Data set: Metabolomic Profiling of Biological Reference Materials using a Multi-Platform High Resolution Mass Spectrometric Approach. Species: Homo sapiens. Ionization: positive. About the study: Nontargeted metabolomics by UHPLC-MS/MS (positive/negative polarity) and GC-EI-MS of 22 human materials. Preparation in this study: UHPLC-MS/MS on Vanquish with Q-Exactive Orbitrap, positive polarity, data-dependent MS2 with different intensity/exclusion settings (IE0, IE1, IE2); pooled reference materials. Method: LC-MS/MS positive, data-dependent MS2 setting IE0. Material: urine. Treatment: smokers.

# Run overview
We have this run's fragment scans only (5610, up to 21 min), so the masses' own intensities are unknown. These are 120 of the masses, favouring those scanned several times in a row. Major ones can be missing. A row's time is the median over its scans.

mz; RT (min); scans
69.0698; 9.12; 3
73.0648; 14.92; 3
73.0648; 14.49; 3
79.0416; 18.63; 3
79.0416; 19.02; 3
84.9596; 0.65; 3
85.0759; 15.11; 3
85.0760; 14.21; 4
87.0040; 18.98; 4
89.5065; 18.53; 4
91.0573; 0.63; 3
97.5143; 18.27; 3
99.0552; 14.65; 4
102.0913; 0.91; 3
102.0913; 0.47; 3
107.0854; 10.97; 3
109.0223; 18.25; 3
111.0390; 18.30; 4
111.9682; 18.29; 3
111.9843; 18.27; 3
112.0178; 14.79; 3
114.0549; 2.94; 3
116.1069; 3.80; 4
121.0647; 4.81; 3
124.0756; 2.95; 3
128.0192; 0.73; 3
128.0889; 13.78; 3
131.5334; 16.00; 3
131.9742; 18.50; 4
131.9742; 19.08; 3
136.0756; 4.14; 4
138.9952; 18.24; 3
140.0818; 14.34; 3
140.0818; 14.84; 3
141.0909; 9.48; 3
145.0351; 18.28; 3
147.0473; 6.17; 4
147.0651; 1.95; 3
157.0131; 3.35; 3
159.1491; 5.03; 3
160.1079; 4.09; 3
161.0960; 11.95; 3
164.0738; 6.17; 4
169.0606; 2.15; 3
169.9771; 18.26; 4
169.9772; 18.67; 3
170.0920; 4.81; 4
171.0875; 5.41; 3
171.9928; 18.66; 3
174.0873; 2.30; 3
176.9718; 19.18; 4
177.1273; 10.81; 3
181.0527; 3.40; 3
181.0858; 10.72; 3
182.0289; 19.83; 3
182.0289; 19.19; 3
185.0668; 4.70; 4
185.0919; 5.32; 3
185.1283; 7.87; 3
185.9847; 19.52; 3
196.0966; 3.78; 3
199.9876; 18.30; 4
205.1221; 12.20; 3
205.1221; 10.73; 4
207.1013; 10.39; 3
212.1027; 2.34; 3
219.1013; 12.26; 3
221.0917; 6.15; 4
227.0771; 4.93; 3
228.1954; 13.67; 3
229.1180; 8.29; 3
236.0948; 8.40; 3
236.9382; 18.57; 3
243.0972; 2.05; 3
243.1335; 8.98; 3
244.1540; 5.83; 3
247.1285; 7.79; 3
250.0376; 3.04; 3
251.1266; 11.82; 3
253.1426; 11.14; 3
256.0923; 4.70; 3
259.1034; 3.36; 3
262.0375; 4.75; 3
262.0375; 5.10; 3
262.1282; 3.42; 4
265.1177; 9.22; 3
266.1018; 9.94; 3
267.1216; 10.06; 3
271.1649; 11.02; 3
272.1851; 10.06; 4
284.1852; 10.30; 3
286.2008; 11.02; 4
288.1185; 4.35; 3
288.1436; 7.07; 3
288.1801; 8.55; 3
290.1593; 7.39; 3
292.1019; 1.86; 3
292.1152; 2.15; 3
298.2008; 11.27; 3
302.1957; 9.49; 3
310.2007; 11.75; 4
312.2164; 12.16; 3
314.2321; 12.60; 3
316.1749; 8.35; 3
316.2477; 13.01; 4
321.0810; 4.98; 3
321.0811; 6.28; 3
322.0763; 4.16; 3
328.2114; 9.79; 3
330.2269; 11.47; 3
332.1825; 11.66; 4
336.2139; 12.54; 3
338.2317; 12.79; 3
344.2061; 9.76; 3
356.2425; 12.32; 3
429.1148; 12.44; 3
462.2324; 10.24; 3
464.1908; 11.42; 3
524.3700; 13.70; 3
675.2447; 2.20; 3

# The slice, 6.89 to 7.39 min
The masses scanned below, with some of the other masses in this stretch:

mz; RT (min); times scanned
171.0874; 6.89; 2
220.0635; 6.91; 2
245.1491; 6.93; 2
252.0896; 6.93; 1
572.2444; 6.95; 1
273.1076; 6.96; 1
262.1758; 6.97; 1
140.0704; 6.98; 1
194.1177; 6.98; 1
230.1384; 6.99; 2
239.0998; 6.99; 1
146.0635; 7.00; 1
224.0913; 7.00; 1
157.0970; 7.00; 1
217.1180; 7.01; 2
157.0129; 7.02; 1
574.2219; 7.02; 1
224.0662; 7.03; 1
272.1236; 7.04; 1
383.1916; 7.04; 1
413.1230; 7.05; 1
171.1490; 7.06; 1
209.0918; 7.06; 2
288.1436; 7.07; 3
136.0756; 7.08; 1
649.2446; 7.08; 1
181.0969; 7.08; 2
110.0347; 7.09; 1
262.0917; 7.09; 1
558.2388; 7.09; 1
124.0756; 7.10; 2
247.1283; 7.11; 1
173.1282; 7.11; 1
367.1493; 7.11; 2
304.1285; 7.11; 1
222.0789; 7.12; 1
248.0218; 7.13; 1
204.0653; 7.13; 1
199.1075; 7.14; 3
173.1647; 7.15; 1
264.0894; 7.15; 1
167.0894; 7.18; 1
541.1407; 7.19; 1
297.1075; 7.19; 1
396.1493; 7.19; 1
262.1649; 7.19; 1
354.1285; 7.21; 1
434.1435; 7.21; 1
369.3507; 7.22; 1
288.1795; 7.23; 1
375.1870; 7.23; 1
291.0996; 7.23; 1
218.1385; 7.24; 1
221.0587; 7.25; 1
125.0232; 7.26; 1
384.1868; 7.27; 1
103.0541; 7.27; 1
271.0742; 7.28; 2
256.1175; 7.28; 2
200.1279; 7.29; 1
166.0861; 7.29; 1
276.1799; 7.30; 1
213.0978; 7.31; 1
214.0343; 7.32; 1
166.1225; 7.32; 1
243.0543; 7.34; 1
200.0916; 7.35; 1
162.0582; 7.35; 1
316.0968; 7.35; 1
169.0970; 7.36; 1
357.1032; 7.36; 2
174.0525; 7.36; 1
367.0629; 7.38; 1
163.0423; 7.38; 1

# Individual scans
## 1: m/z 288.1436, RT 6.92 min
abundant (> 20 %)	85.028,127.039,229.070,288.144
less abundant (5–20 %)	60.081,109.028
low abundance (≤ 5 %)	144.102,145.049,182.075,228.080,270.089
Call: The ion is C13H22NO6+. Likely class: Fatty Acyls.
Fragment ions:
- 60.081: C3H10N+
- 85.028: C4H5O2+
- 109.028: C6H5O2+
- 127.039: C6H7O3+
- 144.102: C7H14NO2+
- 145.049: C6H9O4+
- 229.070: C10H13O6+
- 288.144: C13H22NO6+ (precursor)

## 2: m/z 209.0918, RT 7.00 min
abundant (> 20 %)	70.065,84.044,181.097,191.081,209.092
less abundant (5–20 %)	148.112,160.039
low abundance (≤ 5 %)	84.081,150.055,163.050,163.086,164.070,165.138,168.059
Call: The ion is C10H13N2O3+. Likely class: Carboxylic acids and derivatives.
Fragment ions:
- 70.065: C4H8N+
- 84.044: C4H6NO+
- 84.081: C5H10N+
- 160.039: C9H6NO2+
- 181.097: C9H13N2O2+
- 191.081: C10H11N2O2+
- 209.092: C10H13N2O3+ (precursor)
Possible structures (probability):
- 1,7-diazatricyclo[7.3.0.03,7]dodecane-2,6,8-trione, O=C1C2CCC(=O)N2C(=O)C2CCCN12 as [M+H]+ (0.21)
- Cyclo(Pro-Glu), O=C(O)CCC1NC(=O)C2CCCN2C1=O as [M+H-H2O]+ (0.10)
- PyroGlu-Pro, O=C1CCC(C(=O)N2CCCC2C(=O)O)N1 as [M+H-H2O]+ (0.06)
- none of these (0.63)

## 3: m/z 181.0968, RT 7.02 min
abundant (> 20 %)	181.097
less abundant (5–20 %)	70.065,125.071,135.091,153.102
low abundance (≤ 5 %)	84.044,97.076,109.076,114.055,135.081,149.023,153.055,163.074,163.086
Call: The ion is C9H13N2O2+.
Fragment ions:
- 70.065: C4H8N+
- 84.044: C4H6NO+
- 109.076: C6H9N2+
- 114.055: C5H8NO2+
- 125.071: C6H9N2O+
- 135.091: C8H11N2+
- 153.102: C8H13N2O+
- 163.086: C9H11N2O+
- 181.097: C9H13N2O2+ (precursor)

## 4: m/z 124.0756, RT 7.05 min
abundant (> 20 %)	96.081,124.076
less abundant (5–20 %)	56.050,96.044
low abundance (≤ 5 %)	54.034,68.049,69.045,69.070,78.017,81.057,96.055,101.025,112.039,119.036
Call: C7H10NO+; most likely C7H9NO as [M+H]+. No structure assigned.
Fragment ions:
- 54.034: C3H4N+
- 56.050: C3H6N+
- 68.049: C4H6N+
- 69.070: C5H9+
- 96.044: C5H6NO+
- 96.081: C6H10N+
- 124.076: C7H10NO+ (precursor)
Possible structures for C7H9NO [M+H]+ (probability):
- 1-Ethyl-1H-pyrrole-2-carbaldehyde, CCn1cccc1C=O (0.38)
- none of these (0.62)

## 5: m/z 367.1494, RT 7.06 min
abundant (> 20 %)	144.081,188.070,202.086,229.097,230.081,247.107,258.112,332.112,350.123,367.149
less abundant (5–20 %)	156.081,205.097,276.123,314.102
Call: The ion is C17H23N2O7+.
Fragment ions:
- 144.081: C10H10N+
- 156.081: C11H10N+
- 188.070: C11H10NO2+
- 202.086: C12H12NO2+
- 205.097: C11H13N2O2+
- 229.097: C13H13N2O2+
- 230.081: C13H12NO3+
- 247.107: C13H15N2O3+
- 258.112: C15H16NO3+
- 276.123: C15H18NO4+
- 314.102: C17H16NO5+
- 332.112: C17H18NO6+
- 350.123: C17H20NO7+
- 367.149: C17H23N2O7+ (precursor)

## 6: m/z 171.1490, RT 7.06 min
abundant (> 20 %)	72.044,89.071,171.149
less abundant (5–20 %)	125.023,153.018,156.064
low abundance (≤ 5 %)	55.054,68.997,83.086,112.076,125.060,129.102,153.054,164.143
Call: [M+H]+ of C9H18N2O; a weak lead is 3-Cyclohexyl-1,1-dimethylurea, CN(C)C(=O)NC1CCCCC1 or something close to it.
Fragment ions:
- 55.054: C4H7+
- 72.044: C3H6NO+
- 83.086: C6H11+
- 89.071: C3H9N2O+
- 112.076: C6H10NO+
- 171.149: C9H19N2O+ (precursor)
Possible structures for C9H18N2O [M+H]+ (probability):
- 3-Cyclohexyl-1,1-dimethylurea, CN(C)C(=O)NC1CCCCC1 (0.32)
- none of these (0.68)

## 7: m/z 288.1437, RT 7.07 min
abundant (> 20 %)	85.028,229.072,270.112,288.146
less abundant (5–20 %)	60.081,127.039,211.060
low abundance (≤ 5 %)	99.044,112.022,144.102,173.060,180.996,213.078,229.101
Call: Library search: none. Formula: undetermined. Mass differences fit C3H9N to 229.072. Low-mass fragments fit 144.102 C7H14NO2+, 127.039 C6H7O3+, 85.028 C4H5O2+, 60.081 C3H10N+. Often a marker: 85.028 (the acylcarnitine marker); isomers are possible.

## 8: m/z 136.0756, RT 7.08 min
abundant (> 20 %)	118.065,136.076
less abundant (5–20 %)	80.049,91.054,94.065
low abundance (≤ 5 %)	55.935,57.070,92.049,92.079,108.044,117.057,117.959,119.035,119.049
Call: The ion is C8H10NO+. May be an in-source fragment.
Fragment ions:
- 80.049: C5H6N+
- 91.054: C7H7+
- 94.065: C6H8N+
- 118.065: C8H8N+
- 136.076: C8H10NO+ (precursor)

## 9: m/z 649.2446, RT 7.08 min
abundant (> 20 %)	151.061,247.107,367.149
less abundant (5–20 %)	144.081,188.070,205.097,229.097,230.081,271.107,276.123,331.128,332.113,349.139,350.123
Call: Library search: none. Formula: undetermined. Low-mass fragments fit 151.061 C6H7N4O+, 144.081 C10H10N+.

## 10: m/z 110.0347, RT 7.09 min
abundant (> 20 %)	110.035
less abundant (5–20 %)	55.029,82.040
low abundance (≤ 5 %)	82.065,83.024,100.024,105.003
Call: The ion is C4H4N3O+.
Fragment ions:
- 55.029: C2H3N2+
- 82.040: C3H4N3+
- 83.024: C3H3N2O+
- 110.035: C4H4N3O+ (precursor)

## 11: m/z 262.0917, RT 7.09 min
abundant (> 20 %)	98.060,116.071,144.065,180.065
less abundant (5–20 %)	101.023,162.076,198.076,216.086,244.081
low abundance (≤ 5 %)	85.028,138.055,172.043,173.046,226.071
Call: The ion is C10H16NO7+. Likely class: Carboxylic acids and derivatives.
Fragment ions:
- 98.060: C5H8NO+
- 101.023: C4H5O3+
- 116.071: C5H10NO2+
- 144.065: C6H10NO3+
- 162.076: C6H12NO4+
- 180.065: C9H10NO3+
- 198.076: C9H12NO4+
- 216.086: C9H14NO5+
- 244.081: C10H14NO6+

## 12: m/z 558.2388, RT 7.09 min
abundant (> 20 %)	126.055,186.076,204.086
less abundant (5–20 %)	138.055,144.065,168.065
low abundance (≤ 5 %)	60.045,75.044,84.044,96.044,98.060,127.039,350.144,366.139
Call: The ion is C22H40NO15+. Likely class: Organooxygen compounds.
Fragment ions:
- 60.045: C2H6NO+
- 126.055: C6H8NO2+
- 138.055: C7H8NO2+
- 144.065: C6H10NO3+
- 168.065: C8H10NO3+
- 186.076: C8H12NO4+
- 204.086: C8H14NO5+

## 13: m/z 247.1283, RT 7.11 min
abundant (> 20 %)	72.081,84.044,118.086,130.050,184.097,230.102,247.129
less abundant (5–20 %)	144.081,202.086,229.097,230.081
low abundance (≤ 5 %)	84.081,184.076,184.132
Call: Tentatively gamma-glutamylvaline, CC(C)C(NC(=O)CCC(N)C(=O)O)C(=O)O (C10H18N2O5, [M+H]+). Likely class: Carboxylic acids and derivatives.
Fragment ions:
- 72.081: C4H10N+
- 84.044: C4H6NO+
- 84.081: C5H10N+
- 118.086: C5H12NO2+
- 130.050: C5H8NO3+
- 184.097: C9H14NO3+
- 230.102: C10H16NO5+
- 247.129: C10H19N2O5+ (precursor)
Possible structures for C10H18N2O5 [M+H]+ (probability):
- gamma-glutamylvaline, CC(C)C(NC(=O)CCC(N)C(=O)O)C(=O)O (0.69)
- 2-amino-5-[[(1S)-1-carboxybutyl]amino]-5-oxopentanoic acid, CCCC(NC(=O)CCC(N)C(=O)O)C(=O)O (0.04)
- none of these (0.27)

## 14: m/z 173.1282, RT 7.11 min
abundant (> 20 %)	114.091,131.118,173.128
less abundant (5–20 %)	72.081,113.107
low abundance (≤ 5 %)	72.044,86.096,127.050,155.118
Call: Level 2: N-(4-acetamidobutyl)acetamide | C8H16N2O2 | [M+H]+ | CC(=O)NCCCCNC(C)=O. Belongs to Carboxylic acids and derivatives.
Fragment ions:
- 72.044: C3H6NO+
- 72.081: C4H10N+
- 113.107: C6H13N2+
- 114.091: C6H12NO+ (piece *CCCCNC(C)=O)
- 131.118: C6H15N2O+
- 155.118: C8H15N2O+
- 173.128: C8H17N2O2+ (precursor)

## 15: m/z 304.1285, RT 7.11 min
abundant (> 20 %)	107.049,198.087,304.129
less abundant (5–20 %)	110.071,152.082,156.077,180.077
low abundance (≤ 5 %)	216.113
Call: C15H18N3O4+; most likely C15H17N3O4 as [M+H]+. No structure assigned. Likely class: Carboxylic acids and derivatives.
Fragment ions:
- 107.049: C7H7O+
- 110.071: C5H8N3+
- 152.082: C7H10N3O+
- 156.077: C6H10N3O2+
- 180.077: C8H10N3O2+
- 198.087: C8H12N3O3+
- 304.129: C15H18N3O4+ (precursor)

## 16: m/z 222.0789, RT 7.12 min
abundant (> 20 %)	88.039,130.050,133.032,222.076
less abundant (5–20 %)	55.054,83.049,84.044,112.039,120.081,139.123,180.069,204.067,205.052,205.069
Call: The ion is C8H16NO4S+. Likely class: Carboxylic acids and derivatives.
Fragment ions:
- 55.054: C4H7+
- 83.049: C5H7O+
- 84.044: C4H6NO+
- 88.039: C3H6NO2+
- 112.039: C5H6NO2+
- 120.081: C8H10N+
- 130.050: C5H8NO3+
- 133.032: C5H9O2S+
- 180.069: C6H14NO3S+
- 205.052: C8H13O4S+

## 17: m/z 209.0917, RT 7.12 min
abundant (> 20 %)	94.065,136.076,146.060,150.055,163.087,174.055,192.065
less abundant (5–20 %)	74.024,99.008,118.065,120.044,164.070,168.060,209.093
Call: [M+H]+, C10H12N2O3, Nc1ccccc1C(=O)CC(N)C(=O)O, Kynurenine [level 2]. Class: Organic oxygen compounds > Organooxygen compounds.
Fragment ions:
- 74.024: C2H4NO2+
- 94.065: C6H8N+ (piece *c1ccccc1N)
- 99.008: C4H3O3+
- 118.065: C8H8N+
- 120.044: C7H6NO+ (piece *C(=O)c1ccccc1N)
- 136.076: C8H10NO+ (piece *CC(=O)c1ccccc1N)
- 146.060: C9H8NO+
- 150.055: C8H8NO2+
- 163.087: C9H11N2O+
- 164.070: C9H10NO2+
- 174.055: C10H8NO2+
- 192.065: C10H10NO3+
- 209.093: C10H13N2O3+ (precursor)

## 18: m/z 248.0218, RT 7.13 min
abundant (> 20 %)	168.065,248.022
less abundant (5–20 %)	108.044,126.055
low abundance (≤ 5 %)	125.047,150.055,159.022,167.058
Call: C8H10NO6S+; most likely C8H9NO6S as [M+H]+. No structure assigned. Likely class: Organic sulfuric acids and derivatives.
Fragment ions:
- 108.044: C6H6NO+
- 126.055: C6H8NO2+
- 168.065: C8H10NO3+
- 248.022: C8H10NO6S+ (precursor)

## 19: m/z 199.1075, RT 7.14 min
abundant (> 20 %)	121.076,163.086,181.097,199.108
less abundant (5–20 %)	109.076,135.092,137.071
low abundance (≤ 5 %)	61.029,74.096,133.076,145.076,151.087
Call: C9H15N2O3+; most likely C9H14N2O3 as [M+H]+. No structure assigned. Likely class: Diazines.
Fragment ions:
- 61.029: C2H5O2+
- 109.076: C6H9N2+
- 121.076: C7H9N2+
- 133.076: C8H9N2+
- 135.092: C8H11N2+
- 137.071: C7H9N2O+
- 151.087: C8H11N2O+
- 163.086: C9H11N2O+
- 181.097: C9H13N2O2+
- 199.108: C9H15N2O3+ (precursor)
Possible structures for C9H14N2O3 [M+H]+ (probability):
- 2-Methyl-3-(2',3',4'-trihydroxybutyl)pyrazine, Cc1nccnc1CC(O)C(O)CO (0.26)
- 4-(6-methylpyrazin-2-yl)butane-1,2,3-triol, Cc1cncc(CC(O)C(O)CO)n1 (0.22)
- none of these (0.52)

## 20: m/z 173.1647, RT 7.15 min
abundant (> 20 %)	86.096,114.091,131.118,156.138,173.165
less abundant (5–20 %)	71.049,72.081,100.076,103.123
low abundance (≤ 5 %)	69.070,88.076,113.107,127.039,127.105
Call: C9H21N2O+; most likely C9H20N2O as [M+H]+. No structure assigned. Likely class: Carboximidic acids and derivatives.
Fragment ions:
- 71.049: C4H7O+
- 72.081: C4H10N+
- 86.096: C5H12N+
- 100.076: C5H10NO+
- 103.123: C5H15N2+
- 114.091: C6H12NO+
- 131.118: C6H15N2O+
- 156.138: C9H18NO+
- 173.165: C9H21N2O+ (precursor)
Possible structures for C9H20N2O [M+H]+ (probability):
- N-(5-aminopentyl)butanamide, CCCC(=O)NCCCCCN (in silico) (0.10)
- N-(5-aminopentyl)-2-methylpropanamide, CC(C)C(=O)NCCCCCN (0.09)
- none of these (0.81)

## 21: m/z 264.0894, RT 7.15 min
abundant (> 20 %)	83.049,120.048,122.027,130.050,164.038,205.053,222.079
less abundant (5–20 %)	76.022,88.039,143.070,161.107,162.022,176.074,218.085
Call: C10H18NO5S+; most likely C10H17NO5S as [M+H]+. No structure assigned. Likely class: Carboxylic acids and derivatives.
Fragment ions:
- 76.022: C2H6NS+
- 83.049: C5H7O+
- 88.039: C3H6NO2+
- 120.048: C4H10NOS+
- 122.027: C3H8NO2S+
- 130.050: C5H8NO3+
- 143.070: C7H11O3+
- 162.022: C5H8NO3S+
- 164.038: C5H10NO3S+
- 176.074: C7H14NO2S+
- 205.053: C8H13O4S+
- 218.085: C9H16NO3S+
- 222.079: C8H16NO4S+

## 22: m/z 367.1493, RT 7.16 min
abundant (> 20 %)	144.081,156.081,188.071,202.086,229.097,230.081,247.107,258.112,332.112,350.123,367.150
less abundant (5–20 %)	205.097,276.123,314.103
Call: [M+H]+ of C17H22N2O7; probably 1-beta-D-Glucopyranosyl-L-tryptophan, NC(Cc1cn(C2OC(CO)C(O)C(O)C2O)c2ccccc12)C(=O)O or a near isomer.
Fragment ions:
- 144.081: C10H10N+
- 156.081: C11H10N+
- 188.071: C11H10NO2+
- 202.086: C12H12NO2+
- 205.097: C11H13N2O2+
- 229.097: C13H13N2O2+
- 230.081: C13H12NO3+
- 247.107: C13H15N2O3+
- 258.112: C15H16NO3+
- 276.123: C15H18NO4+
- 314.103: C17H16NO5+
- 332.112: C17H18NO6+
- 350.123: C17H20NO7+
- 367.150: C17H23N2O7+ (precursor)

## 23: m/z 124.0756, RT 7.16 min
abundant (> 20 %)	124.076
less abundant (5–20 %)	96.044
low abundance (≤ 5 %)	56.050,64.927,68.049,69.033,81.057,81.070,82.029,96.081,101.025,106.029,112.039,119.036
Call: The ion is C7H10NO+.
Fragment ions:
- 96.044: C5H6NO+
- 96.081: C6H10N+
- 124.076: C7H10NO+ (precursor)

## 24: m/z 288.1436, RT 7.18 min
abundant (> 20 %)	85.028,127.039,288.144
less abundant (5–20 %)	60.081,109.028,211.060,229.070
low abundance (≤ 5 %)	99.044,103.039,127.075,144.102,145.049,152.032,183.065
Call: Level 3: related to CAR 4:1;O2, with +C2H2 (+26.0157 Da). Formula C13H21NO6, [M+H]+. Suggests C2H2 more (two carbons and a double bond). Treat the relationship as a lead only.
Fragment ions:
- 60.081: C3H10N+
- 85.028: C4H5O2+
- 99.044: C5H7O2+
- 103.039: C4H7O3+
- 127.039: C6H7O3+
- 144.102: C7H14NO2+
- 211.060: C10H11O5+
- 229.070: C10H13O6+
- 288.144: C13H22NO6+ (precursor)

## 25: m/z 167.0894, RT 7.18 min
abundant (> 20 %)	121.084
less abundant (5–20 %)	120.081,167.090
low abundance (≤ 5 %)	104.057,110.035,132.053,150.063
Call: Tentative composition C9H12NO2+. What was isolated is the M+1 isotope of that ion.

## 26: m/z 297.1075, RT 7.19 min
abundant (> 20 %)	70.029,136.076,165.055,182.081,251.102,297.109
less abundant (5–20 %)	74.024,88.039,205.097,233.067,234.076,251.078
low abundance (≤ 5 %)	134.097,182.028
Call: Tentatively NC(CC(=O)NC(Cc1ccc(O)cc1)C(=O)O)C(=O)O (C13H16N2O6, [M+H]+).
Fragment ions:
- 70.029: C3H4NO+
- 74.024: C2H4NO2+
- 88.039: C3H6NO2+
- 134.097: C9H12N+
- 136.076: C8H10NO+
- 165.055: C9H9O3+
- 182.081: C9H12NO3+
- 205.097: C11H13N2O2+
- 234.076: C12H12NO4+
- 251.102: C12H15N2O4+
- 297.109: C13H17N2O6+ (precursor)
Possible structures for C13H16N2O6 [M+H]+ (probability):
- NC(CC(=O)NC(Cc1ccc(O)cc1)C(=O)O)C(=O)O (0.61)
- Aspartyltyrosine, NC(CC(=O)O)C(=O)NC(Cc1ccc(O)cc1)C(=O)O (0.09)
- none of these (0.30)

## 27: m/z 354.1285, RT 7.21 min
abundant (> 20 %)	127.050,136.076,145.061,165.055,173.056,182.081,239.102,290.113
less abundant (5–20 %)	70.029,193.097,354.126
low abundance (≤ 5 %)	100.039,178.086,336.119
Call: [M+H]+ of C15H19N3O7; a weak lead is Asp-Gly-Tyr, NC(CC(=O)O)C(=O)NCC(=O)NC(Cc1ccc(O)cc1)C(=O)O or something close to it.
Fragment ions:
- 70.029: C3H4NO+
- 127.050: C5H7N2O2+
- 136.076: C8H10NO+
- 145.061: C5H9N2O3+
- 165.055: C9H9O3+
- 173.056: C6H9N2O4+
- 178.086: C10H12NO2+
- 182.081: C9H12NO3+
- 193.097: C10H13N2O2+
- 239.102: C11H15N2O4+
- 290.113: C14H16N3O4+
- 336.119: C15H18N3O6+
- 354.126: C15H20N3O7+ (precursor)

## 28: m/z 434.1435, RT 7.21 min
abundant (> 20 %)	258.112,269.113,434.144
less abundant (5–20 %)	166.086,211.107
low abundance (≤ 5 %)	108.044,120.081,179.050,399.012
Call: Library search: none. Formula: undetermined. Mass differences fit C6H8O6 to 258.112.

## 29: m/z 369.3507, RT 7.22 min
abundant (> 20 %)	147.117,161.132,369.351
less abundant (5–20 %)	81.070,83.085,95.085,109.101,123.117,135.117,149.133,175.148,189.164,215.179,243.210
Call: The ion is C27H45+. Likely class: Steroids and steroid derivatives.
Fragment ions:
- 81.070: C6H9+
- 83.085: C6H11+
- 95.085: C7H11+
- 109.101: C8H13+
- 123.117: C9H15+
- 135.117: C10H15+
- 147.117: C11H15+
- 149.133: C11H17+
- 161.132: C12H17+
- 175.148: C13H19+
- 189.164: C14H21+
- 215.179: C16H23+
- 243.210: C18H27+
- 369.351: C27H45+ (precursor)

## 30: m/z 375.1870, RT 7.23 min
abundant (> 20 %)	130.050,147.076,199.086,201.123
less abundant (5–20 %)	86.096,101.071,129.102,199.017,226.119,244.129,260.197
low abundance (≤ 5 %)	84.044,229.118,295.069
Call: Tentative composition C15H27N4O7+. A better scan would help confirm this.
Fragment ions:
- 84.044: C4H6NO+
- 86.096: C5H12N+
- 101.071: C4H9N2O+
- 129.102: C6H13N2O+
- 130.050: C5H8NO3+
- 147.076: C5H11N2O3+
- 199.086: C12H11N2O+
- 201.123: C9H17N2O3+
- 226.119: C10H16N3O3+
- 229.118: C10H17N2O4+
- 244.129: C10H18N3O4+
- 260.197: C12H26N3O3+

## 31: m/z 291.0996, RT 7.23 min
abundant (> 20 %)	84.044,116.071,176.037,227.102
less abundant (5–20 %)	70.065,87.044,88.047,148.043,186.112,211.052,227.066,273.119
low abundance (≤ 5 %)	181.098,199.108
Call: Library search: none. Tentative formulas, best first: C11H19N2O5S+ 0.17. Low-mass fragments fit 116.071 C5H10NO2+, 87.044 C4H7O2+, 84.044 C4H6NO+, 70.065 C4H8N+. Often a marker: 84.044 (glutamate or glutamine fragment), 70.065 (proline immonium); isomers are possible.

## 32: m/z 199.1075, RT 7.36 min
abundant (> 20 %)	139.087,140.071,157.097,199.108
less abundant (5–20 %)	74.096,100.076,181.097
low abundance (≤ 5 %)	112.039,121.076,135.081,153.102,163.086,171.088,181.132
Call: C9H15N2O3+; most likely C9H14N2O3 as [M+H]+. No structure assigned.
Fragment ions:
- 74.096: C4H12N+
- 100.076: C5H10NO+
- 139.087: C7H11N2O+
- 140.071: C7H10NO2+
- 157.097: C7H13N2O2+
- 181.097: C9H13N2O2+
- 199.108: C9H15N2O3+ (precursor)

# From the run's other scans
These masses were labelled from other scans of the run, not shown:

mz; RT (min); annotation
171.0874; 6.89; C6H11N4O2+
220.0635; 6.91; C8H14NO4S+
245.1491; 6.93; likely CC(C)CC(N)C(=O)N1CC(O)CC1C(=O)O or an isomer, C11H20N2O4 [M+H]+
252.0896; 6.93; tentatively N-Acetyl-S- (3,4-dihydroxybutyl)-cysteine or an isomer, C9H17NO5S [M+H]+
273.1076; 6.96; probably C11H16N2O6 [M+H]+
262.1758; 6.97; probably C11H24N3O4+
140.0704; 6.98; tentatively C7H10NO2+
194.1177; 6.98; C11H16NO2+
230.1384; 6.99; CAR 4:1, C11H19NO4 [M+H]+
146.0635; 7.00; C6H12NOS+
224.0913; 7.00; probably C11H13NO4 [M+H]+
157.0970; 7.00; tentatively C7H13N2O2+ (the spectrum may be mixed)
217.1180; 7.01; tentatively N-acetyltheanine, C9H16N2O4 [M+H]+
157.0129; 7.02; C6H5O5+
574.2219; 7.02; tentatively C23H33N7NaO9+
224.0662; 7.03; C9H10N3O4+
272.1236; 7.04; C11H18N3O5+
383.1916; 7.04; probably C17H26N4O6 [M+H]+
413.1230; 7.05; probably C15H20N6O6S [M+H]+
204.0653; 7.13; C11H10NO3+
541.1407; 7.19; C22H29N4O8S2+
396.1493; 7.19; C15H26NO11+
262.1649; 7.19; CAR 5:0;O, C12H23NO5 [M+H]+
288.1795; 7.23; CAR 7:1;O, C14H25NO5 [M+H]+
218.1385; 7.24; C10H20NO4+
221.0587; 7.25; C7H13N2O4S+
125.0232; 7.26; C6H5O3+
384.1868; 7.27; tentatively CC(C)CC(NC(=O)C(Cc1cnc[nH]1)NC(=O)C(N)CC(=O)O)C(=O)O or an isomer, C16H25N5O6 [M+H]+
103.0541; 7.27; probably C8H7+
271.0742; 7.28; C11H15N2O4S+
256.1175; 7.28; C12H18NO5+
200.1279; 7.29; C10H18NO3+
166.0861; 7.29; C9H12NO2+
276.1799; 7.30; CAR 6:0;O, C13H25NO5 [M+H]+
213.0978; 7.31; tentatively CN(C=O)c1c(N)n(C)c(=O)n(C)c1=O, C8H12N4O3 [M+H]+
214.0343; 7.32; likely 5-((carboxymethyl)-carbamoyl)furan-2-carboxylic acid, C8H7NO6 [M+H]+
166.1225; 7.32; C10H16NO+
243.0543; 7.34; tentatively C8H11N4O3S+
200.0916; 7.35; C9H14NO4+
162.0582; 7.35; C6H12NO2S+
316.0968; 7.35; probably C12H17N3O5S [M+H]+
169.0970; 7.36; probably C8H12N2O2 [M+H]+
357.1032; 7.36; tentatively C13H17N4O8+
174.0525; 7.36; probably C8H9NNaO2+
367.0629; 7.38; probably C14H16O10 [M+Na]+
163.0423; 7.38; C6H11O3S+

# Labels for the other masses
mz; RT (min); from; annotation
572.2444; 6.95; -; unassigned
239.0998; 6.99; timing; probably [M+Na]+ of the molecule that gives 217.1180 (tentatively N-acetyltheanine)
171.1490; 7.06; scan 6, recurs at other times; tentatively 3-Cyclohexyl-1,1-dimethylurea or an isomer, C9H18N2O [M+H]+ (perhaps background, or a peak's tail)
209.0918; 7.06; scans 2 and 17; putatively Kynurenine, C10H12N2O3 [M+H]+
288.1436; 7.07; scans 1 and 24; probably C13H21NO6 [M+H]+
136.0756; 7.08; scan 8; C8H10NO+
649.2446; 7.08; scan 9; unassigned
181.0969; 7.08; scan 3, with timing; probably [M+H-H2O]+ of the molecule that gives 199.1075 (C9H14N2O3)
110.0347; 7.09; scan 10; C4H4N3O+
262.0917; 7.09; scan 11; C10H16NO7+
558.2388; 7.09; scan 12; C22H40NO15+
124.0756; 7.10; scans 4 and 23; probably C7H9NO [M+H]+
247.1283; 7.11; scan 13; tentatively gamma-glutamylvaline, C10H18N2O5 [M+H]+
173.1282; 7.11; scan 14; putatively N-(4-acetamidobutyl)acetamide, C8H16N2O2 [M+H]+
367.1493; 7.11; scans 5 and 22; likely 1-beta-D-Glucopyranosyl-L-tryptophan or an isomer, C17H22N2O7 [M+H]+
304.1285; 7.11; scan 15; probably C15H17N3O4 [M+H]+
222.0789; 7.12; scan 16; C8H16NO4S+
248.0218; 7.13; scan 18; probably C8H9NO6S [M+H]+
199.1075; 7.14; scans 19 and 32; probably C9H14N2O3 [M+H]+
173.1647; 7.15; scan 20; probably C9H20N2O [M+H]+
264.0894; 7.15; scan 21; probably C10H17NO5S [M+H]+
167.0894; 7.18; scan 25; perhaps an isotope peak of C9H12NO2+
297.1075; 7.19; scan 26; tentatively NC(CC(=O)NC(Cc1ccc(O)cc1)C(=O)O)C(=O)O, C13H16N2O6 [M+H]+
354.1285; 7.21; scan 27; tentatively Asp-Gly-Tyr or an isomer, C15H19N3O7 [M+H]+
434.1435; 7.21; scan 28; unassigned
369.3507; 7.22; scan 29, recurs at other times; C27H45+ (perhaps background, or a peak's tail)
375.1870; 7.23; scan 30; tentatively C15H27N4O7+
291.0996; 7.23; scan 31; unassigned

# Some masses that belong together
- At 7.01 min, 2 masses probably come from one molecule, tentatively N-acetyltheanine (C9H16N2O4): 217.1180 [M+H]+ and 239.0998 [M+Na]+.
- At 7.14 min, 2 masses probably come from one molecule, C9H14N2O3: 199.1075 [M+H]+ and 181.0969 [M+H-H2O]+.